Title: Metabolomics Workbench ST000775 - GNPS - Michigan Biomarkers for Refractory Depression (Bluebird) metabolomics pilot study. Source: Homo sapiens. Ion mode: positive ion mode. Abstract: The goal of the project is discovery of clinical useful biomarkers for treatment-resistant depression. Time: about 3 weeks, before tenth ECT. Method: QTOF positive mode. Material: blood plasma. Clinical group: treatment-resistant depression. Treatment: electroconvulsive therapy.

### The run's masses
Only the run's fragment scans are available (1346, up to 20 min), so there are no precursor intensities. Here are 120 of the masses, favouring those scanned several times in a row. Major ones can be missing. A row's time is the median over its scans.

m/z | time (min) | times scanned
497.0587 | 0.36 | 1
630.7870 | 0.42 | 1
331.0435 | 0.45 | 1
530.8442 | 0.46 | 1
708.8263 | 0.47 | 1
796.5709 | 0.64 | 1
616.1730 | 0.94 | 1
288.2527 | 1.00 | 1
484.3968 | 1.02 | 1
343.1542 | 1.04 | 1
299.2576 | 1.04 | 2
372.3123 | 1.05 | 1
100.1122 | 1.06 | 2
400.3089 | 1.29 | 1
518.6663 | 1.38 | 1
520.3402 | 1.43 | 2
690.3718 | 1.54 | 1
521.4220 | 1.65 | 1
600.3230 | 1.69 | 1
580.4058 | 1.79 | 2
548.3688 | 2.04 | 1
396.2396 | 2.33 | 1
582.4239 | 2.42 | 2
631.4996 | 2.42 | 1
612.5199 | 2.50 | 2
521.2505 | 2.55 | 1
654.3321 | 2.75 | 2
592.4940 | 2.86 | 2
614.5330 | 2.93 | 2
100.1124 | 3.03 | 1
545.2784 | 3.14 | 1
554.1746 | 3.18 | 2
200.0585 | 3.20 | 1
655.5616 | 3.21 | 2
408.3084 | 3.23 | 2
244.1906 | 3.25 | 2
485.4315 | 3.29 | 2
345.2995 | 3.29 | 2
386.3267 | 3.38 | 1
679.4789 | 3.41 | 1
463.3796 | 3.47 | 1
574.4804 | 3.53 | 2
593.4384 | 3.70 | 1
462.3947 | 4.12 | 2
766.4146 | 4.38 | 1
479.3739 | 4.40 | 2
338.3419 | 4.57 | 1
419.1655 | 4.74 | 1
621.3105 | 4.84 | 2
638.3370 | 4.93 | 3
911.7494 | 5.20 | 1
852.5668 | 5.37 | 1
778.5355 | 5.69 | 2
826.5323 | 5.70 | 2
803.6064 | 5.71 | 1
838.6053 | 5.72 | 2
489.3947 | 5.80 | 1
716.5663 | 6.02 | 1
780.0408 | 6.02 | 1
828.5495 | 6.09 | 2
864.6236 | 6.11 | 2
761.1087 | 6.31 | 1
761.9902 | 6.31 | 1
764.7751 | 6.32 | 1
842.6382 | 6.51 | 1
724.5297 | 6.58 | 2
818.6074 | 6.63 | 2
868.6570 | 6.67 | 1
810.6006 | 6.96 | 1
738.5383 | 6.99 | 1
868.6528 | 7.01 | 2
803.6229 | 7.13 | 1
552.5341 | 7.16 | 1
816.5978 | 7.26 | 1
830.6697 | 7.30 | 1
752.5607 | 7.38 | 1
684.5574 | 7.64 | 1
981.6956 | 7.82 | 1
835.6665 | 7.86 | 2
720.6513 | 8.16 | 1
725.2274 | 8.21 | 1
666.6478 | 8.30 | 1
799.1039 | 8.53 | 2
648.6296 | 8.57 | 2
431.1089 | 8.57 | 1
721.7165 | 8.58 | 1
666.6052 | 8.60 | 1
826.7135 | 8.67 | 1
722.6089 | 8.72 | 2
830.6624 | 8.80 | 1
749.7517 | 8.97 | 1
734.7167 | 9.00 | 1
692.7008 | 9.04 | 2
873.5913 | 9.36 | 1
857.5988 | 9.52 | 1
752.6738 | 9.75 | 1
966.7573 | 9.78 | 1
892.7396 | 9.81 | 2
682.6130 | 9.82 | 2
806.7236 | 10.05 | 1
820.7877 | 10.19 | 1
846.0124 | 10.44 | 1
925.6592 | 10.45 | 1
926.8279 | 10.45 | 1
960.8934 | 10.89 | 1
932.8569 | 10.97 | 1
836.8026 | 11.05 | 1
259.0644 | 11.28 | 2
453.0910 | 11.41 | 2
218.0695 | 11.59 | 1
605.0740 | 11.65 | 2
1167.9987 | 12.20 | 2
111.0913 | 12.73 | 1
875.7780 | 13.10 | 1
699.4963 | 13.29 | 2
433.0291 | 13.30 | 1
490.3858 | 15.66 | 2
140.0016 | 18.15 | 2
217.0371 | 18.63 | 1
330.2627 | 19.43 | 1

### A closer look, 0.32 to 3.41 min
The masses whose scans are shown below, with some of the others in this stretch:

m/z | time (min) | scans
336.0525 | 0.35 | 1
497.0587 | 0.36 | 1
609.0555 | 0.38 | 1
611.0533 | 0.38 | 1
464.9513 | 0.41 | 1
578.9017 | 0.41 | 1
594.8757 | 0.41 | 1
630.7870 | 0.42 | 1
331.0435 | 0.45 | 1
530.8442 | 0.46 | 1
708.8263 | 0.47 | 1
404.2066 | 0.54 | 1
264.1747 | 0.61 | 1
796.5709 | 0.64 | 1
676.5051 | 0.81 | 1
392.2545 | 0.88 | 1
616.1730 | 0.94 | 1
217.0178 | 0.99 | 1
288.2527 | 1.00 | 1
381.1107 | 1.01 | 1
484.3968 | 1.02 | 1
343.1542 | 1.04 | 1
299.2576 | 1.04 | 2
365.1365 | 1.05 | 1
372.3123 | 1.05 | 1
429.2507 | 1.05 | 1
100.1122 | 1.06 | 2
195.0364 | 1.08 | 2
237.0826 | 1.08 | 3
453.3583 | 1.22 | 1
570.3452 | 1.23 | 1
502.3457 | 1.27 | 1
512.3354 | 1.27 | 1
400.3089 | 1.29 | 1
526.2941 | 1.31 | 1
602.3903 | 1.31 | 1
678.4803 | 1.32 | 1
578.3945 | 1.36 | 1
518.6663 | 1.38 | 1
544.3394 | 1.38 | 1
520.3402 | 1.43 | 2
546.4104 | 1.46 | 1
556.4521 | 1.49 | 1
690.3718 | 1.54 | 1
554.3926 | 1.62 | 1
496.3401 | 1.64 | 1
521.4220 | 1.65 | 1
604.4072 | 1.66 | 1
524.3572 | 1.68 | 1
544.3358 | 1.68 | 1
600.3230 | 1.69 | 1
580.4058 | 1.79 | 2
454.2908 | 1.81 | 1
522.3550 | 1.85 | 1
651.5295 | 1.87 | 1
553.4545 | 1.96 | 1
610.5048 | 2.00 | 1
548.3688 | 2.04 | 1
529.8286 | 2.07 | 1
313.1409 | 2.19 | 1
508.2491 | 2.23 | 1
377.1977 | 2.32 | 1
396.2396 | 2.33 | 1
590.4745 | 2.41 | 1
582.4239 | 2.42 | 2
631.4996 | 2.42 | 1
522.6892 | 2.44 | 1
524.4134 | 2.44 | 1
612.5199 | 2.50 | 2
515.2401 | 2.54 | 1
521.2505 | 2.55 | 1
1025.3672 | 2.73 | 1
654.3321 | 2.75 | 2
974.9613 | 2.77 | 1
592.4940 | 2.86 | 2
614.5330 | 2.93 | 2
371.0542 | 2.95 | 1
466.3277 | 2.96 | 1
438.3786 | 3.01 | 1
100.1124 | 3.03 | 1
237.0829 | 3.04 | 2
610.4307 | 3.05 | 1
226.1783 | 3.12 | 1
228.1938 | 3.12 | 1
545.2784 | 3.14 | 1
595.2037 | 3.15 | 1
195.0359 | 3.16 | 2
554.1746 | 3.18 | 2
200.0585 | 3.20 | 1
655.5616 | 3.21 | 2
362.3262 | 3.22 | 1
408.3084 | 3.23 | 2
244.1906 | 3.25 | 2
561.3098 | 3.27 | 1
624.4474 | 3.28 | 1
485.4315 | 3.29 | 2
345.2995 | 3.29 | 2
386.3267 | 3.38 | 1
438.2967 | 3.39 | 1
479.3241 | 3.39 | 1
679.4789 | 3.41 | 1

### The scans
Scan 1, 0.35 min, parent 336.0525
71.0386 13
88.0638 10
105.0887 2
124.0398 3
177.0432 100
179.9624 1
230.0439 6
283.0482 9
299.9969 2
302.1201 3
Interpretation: Likely metal adduct ion.

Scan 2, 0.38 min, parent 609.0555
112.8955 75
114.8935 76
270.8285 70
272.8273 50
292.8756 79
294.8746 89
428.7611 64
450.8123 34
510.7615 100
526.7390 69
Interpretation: Likely inorganic or metal-containing ion.

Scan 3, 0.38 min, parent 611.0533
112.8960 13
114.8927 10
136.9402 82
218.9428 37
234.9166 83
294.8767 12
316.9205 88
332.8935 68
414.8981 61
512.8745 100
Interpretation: Likely inorganic or metal-containing ion.

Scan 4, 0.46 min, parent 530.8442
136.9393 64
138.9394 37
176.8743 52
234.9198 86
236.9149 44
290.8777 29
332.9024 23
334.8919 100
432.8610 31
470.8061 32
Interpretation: Likely inorganic or metal-containing ion.

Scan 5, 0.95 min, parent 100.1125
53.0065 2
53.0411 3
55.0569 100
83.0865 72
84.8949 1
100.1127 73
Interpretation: Composition C6H14N+; not identified further.

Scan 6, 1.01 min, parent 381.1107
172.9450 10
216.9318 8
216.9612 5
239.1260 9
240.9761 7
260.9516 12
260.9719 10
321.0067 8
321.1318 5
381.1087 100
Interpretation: Best ion formula, uncertain: C20H22KO5+. This ion alone may not settle the call.

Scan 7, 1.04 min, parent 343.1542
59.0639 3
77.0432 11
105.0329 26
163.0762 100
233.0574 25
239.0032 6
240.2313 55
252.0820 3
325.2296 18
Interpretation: Likely Di(propylene glycol) dibenzoate, CC(COCC(C)OC(=O)c1ccccc1)OC(=O)c1ccccc1 (C20H22O5, [M+H]+).
Assigned peaks: 105.0329 C7H5O+ benzoyl; 163.0762 C10H11O2+ (piece *CC(C)OC(=O)c1ccccc1)
Chance of each structure for C20H22O5 [M+H]+: Di(propylene glycol) dibenzoate, CC(COCC(C)OC(=O)c1ccccc1)OC(=O)c1ccccc1: 0.71; 2-(2-benzoyloxypropoxy)propyl benzoate, CC(COC(=O)c1ccccc1)OCC(C)OC(=O)c1ccccc1: 0.11; 3-(3-benzoyloxypropoxy)propyl benzoate, O=C(OCCCOCCCOC(=O)c1ccccc1)c1ccccc1: 0.11; something else: 0.07

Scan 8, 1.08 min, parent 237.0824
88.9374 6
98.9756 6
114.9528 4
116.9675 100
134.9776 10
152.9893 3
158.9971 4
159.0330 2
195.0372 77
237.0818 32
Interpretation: Likely inorganic or metal-containing ion.

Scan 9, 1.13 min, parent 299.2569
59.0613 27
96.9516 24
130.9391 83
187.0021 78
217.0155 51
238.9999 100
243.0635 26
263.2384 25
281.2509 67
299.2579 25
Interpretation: Best ion formula, uncertain: C18H35O3+. Much of the strong signal is not assigned to this ion.

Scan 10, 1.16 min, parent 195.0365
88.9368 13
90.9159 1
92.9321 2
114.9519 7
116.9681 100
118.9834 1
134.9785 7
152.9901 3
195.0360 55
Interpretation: Likely inorganic or metal-containing ion.

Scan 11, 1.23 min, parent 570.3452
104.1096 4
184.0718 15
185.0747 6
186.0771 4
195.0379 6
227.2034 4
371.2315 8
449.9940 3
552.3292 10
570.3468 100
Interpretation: Best ion formula, uncertain: C30H51NO7P+. The selected precursor is its M+2 isotope peak.

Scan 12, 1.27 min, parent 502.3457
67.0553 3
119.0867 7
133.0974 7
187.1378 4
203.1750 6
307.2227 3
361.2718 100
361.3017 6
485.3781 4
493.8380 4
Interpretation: Small ions: 133.0974 C5H13N2O2+, 119.0867 C9H11+.

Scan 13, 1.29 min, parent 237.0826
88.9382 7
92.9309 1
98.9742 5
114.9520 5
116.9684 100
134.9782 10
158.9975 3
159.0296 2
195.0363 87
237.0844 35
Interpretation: Likely inorganic or metal-containing ion.

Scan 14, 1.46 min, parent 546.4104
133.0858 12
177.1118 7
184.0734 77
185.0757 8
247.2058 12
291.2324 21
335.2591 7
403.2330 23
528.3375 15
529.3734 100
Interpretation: No annotation.

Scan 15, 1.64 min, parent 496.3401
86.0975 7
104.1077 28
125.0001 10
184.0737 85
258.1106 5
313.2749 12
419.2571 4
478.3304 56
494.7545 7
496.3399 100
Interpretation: Lipid: LPC 16:0 (C24H50NO7P, [M+H]+).
Assigned peaks: 86.0975 C5H12N+; 104.1077 C5H14NO+; 125.0001 C2H6O4P+; 184.0737 C5H15NO4P+; 258.1106 C8H21NO6P+; 313.2749 C19H37O3+; 419.2571 C21H40O6P+; 478.3304 C24H49NO6P+; 496.3399 precursor

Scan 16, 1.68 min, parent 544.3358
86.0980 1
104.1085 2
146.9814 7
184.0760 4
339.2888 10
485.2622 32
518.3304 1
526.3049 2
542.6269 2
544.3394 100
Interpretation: Composition C26H52NNaO7P+; not identified further.

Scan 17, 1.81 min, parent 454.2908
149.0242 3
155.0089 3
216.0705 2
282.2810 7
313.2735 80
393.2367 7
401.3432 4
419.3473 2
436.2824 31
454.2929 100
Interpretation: Lipid: LPE 16:0 (C21H44NO7P, [M+H]+).
Assigned peaks: 149.0242 C8H5O3+; 282.2810 C18H36NO+; 313.2735 C19H37O3+; 436.2824 C21H43NO6P+; 454.2929 precursor

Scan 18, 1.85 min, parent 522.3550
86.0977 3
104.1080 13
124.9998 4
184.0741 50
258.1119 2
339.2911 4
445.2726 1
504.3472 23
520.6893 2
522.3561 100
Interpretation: [M+H]+ of LPC 18:1, C26H52NO7P (rule-based lipid annotation).
Assigned peaks: 86.0977 C5H12N+; 104.1080 C5H14NO+; 124.9998 C2H6O4P+; 184.0741 C5H15NO4P+; 339.2911 C21H39O3+; 504.3472 C26H51NO6P+; 522.3561 precursor

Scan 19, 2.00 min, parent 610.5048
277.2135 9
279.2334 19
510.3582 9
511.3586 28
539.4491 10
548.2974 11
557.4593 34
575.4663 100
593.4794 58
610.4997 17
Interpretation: Ion C36H68NO6+, likely [M+NH4]+ of C36H64O6; structure open.
Assigned peaks: 279.2334 C18H31O2+; 539.4491 C36H59O3+; 557.4593 C36H61O4+; 575.4663 C36H63O5+; 593.4794 C36H65O6+; 610.4997 precursor

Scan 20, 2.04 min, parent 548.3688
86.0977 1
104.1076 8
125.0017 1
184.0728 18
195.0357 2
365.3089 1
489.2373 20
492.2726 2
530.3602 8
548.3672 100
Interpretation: Lipid: LPC 20:2 (C28H54NO7P, [M+H]+).
Assigned peaks: 86.0977 C5H12N+; 104.1076 C5H14NO+; 184.0728 C5H15NO4P+; 530.3602 C28H53NO6P+; 548.3672 precursor

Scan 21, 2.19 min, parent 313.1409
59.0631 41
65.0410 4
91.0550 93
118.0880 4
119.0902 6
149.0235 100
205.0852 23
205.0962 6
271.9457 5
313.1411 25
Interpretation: Best ion formula, uncertain: C19H21O4+. This spectrum alone may not be enough to confirm it.
Assigned peaks: 91.0550 C7H7+; 149.0235 C8H5O3+; 313.1411 precursor
Chance of each structure for C19H20O4 [M+H]+: Benzyl butyl phthalate, CCCCOC(=O)c1ccccc1C(=O)OCc1ccccc1: 0.48; something else: 0.52

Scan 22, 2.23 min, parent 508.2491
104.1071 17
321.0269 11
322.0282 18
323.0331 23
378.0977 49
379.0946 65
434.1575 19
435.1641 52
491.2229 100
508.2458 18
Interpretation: Best ion formula, uncertain: C23H42NO7P2+. The selected precursor is its M+2 isotope peak.

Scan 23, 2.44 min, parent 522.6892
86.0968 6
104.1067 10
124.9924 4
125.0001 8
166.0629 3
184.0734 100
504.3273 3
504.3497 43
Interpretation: Small ions: 104.1067 C5H14NO+, 86.0968 C5H12N+.

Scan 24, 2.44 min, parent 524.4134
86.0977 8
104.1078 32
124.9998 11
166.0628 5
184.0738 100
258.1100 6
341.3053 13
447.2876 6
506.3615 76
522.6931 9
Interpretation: Small ions: 104.1078 C5H14NO+, 86.0977 C5H12N+. Often a marker: 104.1078 (choline); isomers are possible.

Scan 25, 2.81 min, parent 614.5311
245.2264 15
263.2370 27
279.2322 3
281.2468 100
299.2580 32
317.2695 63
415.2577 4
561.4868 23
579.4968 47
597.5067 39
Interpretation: Ion C36H72NO6+, likely [M+NH4]+ of C36H68O6; structure open.
Assigned peaks: 245.2264 C18H29+; 263.2370 C18H31O+; 281.2468 C18H33O2+; 299.2580 C18H35O3+; 317.2695 C18H37O4+; 561.4868 C36H65O4+; 579.4968 C36H67O5+

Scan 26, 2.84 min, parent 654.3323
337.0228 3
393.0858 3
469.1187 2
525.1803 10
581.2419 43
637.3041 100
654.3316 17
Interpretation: Tentatively CC(C)(C)c1ccc(OP2(=O)OCC3(CO2)COP(=O)(Oc2ccc(C(C)(C)C)cc2C(C)(C)C)OC3)c(C(C)(C)C)c1 (C33H50O8P2, [M+NH4]+).
Assigned peaks: 525.1803 C25H35O8P2+; 581.2419 C29H43O8P2+; 637.3041 C33H51O8P2+; 654.3316 precursor
Chance of each structure for C33H50O8P2 [M+NH4]+: CC(C)(C)c1ccc(OP2(=O)OCC3(CO2)COP(=O)(Oc2ccc(C(C)(C)C)cc2C(C)(C)C)OC3)c(C(C)(C)C)c1: 0.63; something else: 0.37

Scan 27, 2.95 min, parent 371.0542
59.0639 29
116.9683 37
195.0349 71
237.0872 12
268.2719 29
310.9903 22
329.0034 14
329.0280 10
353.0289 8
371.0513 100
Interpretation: Likely metal adduct ion. This scan alone may not settle the call.

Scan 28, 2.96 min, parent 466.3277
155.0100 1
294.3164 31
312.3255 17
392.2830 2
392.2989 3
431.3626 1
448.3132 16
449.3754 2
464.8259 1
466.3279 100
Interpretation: Probably LPE O-18:1, C23H48NO6P, as [M+H]+. This scan alone may not settle the call.
Assigned peaks: 294.3164 C20H40N+; 312.3255 C20H42NO+; 466.3279 precursor

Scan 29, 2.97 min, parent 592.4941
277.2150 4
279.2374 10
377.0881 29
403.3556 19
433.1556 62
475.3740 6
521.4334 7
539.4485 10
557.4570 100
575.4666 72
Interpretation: Ion C36H66NO5+, likely [M+NH4]+ of C36H62O5; structure open. This scan alone may not settle the call.
Assigned peaks: 539.4485 C36H59O3+; 557.4570 C36H61O4+; 575.4666 C36H63O5+

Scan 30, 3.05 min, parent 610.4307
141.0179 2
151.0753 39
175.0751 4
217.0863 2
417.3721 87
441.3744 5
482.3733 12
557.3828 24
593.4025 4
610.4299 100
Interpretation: Ion C34H60NO8+, likely [M+NH4]+ of C34H56O8; structure open. Class: Prenol lipids.
Assigned peaks: 151.0753 C9H11O2+; 175.0751 C11H11O2+; 417.3721 C28H49O2+; 441.3744 C30H49O2+; 482.3733 C24H52NO8+; 557.3828 C34H53O6+; 610.4299 precursor
Chance of each structure for C34H56O8 [M+NH4]+: Cc1c(OC2OC(C(=O)O)C(O)C(O)C2O)cc2c(c1C)OC(C)(CCCC(C)CCCC(C)CCCC(C)C)CC2 (in silico): 0.19; something else: 0.81

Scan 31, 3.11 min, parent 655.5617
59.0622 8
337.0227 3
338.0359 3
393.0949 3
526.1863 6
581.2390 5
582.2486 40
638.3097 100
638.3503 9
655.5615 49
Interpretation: Composition C38H75N2O6+; not identified further. This ion alone may not settle the call. Much of the strong signal is not assigned to this ion.

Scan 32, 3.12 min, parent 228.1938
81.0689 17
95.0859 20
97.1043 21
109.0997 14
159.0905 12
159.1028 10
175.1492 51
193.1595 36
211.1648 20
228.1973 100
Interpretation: Unassigned.

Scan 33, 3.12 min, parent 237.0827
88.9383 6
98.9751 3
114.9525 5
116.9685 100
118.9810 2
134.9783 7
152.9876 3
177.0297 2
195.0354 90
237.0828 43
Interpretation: Likely inorganic or metal-containing ion.

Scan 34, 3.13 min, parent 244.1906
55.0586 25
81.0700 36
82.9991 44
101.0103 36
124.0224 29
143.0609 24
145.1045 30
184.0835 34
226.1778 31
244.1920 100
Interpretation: Composition C13H26NO3+; not identified further.

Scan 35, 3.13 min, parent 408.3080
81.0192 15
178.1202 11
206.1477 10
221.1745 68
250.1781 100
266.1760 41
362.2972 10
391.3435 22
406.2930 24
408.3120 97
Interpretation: Best ion formula, uncertain: C24H42NO4+. This scan alone may not settle the call.

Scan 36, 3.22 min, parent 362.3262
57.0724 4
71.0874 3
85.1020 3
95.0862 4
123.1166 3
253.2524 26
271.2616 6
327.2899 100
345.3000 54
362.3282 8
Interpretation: Probably MG 17:0, C20H40O4, as [M+NH4]+.
Assigned peaks: 95.0862 C7H11+; 253.2524 C17H33O+; 327.2899 C20H39O3+; 345.3000 C20H41O4+; 362.3282 precursor

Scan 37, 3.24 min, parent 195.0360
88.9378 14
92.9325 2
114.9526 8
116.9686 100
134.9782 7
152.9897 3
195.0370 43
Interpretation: Likely inorganic or metal-containing ion.

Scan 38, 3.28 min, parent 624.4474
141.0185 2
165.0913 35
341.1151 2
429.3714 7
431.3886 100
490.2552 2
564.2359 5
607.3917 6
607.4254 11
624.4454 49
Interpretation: Ion C35H62NO8+, likely [M+NH4]+ of C35H58O8; structure open. Class: Prenol lipids.
Assigned peaks: 165.0913 C10H13O2+; 431.3886 C29H51O2+; 607.4254 C35H59O8+; 624.4454 precursor
Chance of each structure for C35H58O8 [M+NH4]+: Cc1c(C)c2c(c(C)c1OC1OC(C(=O)O)C(O)C(O)C1O)CCC(C)(CCCC(C)CCCC(C)CCCC(C)C)O2 (in silico): 0.23; something else: 0.77

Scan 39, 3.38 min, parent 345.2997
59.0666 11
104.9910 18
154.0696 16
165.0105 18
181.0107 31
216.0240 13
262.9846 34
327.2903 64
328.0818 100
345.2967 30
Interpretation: Comes out with scan 36, and the two masses fit one molecule, C20H40O4, as [M+NH4]+ there and [M+H]+ here. So this ion is probably C20H41O4+.

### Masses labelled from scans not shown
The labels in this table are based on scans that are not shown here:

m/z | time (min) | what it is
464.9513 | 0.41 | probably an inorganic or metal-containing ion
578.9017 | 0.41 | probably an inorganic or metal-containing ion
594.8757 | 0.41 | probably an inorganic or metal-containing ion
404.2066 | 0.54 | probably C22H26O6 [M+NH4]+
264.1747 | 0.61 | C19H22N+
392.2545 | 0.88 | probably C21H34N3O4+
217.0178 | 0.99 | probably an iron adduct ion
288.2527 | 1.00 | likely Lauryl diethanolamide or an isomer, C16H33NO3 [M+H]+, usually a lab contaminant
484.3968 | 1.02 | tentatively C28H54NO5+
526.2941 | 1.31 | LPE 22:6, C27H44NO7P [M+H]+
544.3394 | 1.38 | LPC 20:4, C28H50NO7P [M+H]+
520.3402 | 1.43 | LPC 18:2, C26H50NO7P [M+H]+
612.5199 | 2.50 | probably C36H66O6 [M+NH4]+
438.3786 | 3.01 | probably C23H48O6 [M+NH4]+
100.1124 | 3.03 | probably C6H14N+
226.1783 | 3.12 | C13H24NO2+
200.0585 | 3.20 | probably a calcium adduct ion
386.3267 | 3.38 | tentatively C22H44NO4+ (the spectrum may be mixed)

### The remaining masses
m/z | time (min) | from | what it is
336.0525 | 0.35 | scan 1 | probably a metal adduct ion
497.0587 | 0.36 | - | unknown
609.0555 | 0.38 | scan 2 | probably an inorganic or metal-containing ion
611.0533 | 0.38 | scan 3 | probably an inorganic or metal-containing ion
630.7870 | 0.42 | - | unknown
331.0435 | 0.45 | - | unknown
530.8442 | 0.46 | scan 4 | probably an inorganic or metal-containing ion
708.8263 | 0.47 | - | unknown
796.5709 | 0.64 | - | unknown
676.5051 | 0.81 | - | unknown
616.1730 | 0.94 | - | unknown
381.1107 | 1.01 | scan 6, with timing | probably [M+K]+ of the molecule that gives 343.1542 (likely Di(propylene glycol) dibenzoate), usually a lab contaminant
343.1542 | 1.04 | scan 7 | likely Di(propylene glycol) dibenzoate, C20H22O5 [M+H]+, usually a lab contaminant
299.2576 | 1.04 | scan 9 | tentatively C18H35O3+ (the spectrum may be mixed)
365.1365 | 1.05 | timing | probably [M+Na]+ of the molecule that gives 343.1542 (likely Di(propylene glycol) dibenzoate), usually a lab contaminant
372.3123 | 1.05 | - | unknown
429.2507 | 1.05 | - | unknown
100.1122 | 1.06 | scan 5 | probably C6H14N+
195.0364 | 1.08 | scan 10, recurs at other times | probably an inorganic or metal-containing ion (perhaps background, or a peak's tail)
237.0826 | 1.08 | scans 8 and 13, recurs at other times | probably an inorganic or metal-containing ion (perhaps background, or a peak's tail)
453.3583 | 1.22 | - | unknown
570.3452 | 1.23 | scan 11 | perhaps an isotope peak of C30H51NO7P+
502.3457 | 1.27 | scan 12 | unknown
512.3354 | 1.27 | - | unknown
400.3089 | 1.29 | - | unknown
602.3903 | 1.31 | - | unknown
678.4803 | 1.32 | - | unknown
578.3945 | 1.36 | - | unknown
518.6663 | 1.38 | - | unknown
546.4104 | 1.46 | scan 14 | unknown
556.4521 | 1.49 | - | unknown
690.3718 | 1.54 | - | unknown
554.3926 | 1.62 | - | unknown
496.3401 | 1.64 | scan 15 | LPC 16:0, C24H50NO7P [M+H]+
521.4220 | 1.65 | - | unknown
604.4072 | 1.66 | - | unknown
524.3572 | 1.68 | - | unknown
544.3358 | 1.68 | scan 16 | probably C26H52NNaO7P+
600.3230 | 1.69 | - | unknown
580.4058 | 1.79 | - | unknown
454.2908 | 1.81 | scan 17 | LPE 16:0, C21H44NO7P [M+H]+
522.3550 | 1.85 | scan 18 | LPC 18:1, C26H52NO7P [M+H]+
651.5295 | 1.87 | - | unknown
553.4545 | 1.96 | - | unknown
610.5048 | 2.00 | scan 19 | probably C36H64O6 [M+NH4]+
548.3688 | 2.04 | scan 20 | LPC 20:2, C28H54NO7P [M+H]+
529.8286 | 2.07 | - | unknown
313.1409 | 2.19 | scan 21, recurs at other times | tentatively C19H21O4+ (perhaps background, or a peak's tail)
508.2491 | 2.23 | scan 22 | perhaps an isotope peak of C23H42NO7P2+
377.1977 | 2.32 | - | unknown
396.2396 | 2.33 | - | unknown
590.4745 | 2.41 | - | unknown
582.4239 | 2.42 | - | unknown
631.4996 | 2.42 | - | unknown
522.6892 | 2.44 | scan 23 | unknown
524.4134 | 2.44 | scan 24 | unknown
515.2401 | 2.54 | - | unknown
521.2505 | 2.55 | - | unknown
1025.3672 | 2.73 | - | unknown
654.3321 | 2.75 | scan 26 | tentatively CC(C)(C)c1ccc(OP2(=O)OCC3(CO2)COP(=O)(Oc2ccc(C(C)(C)C)cc2C(C)(C)C)OC3)c(C(C)(C)C)c1, C33H50O8P2 [M+NH4]+, usually a lab contaminant
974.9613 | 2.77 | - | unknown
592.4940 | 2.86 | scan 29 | probably C36H62O5 [M+NH4]+
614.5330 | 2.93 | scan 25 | probably C36H68O6 [M+NH4]+
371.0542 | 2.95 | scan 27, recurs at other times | probably a metal adduct ion (perhaps background, or a peak's tail)
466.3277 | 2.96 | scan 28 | likely LPE O-18:1, C23H48NO6P [M+H]+
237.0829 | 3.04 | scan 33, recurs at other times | probably an inorganic or metal-containing ion (perhaps background, or a peak's tail)
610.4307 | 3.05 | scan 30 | probably C34H56O8 [M+NH4]+
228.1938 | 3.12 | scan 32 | unknown
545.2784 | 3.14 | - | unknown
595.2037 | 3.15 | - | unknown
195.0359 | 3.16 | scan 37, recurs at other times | probably an inorganic or metal-containing ion (perhaps background, or a peak's tail)
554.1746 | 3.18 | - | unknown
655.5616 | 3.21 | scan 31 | probably C38H75N2O6+ (the spectrum may be mixed)
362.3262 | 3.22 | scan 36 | likely MG 17:0, C20H40O4 [M+NH4]+
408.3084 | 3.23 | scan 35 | tentatively C24H42NO4+
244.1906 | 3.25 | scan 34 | probably C13H26NO3+
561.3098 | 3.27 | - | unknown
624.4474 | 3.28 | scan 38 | probably C35H58O8 [M+NH4]+
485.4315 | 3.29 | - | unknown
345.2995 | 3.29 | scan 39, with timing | probably [M+H]+ of the molecule that gives 362.3262 (likely MG 17:0)
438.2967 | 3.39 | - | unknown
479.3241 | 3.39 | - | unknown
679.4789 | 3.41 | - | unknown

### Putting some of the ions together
- At 1.04 min, 3 masses probably come from one molecule, likely Di(propylene glycol) dibenzoate (C20H22O5), usually a lab contaminant: 343.1542 [M+H]+, 365.1365 [M+Na]+ and 381.1107 [M+K]+.
- At 3.22 min, 2 masses probably come from one molecule, likely MG 17:0 (C20H40O4): 362.3262 [M+NH4]+ and 345.2995 [M+H]+.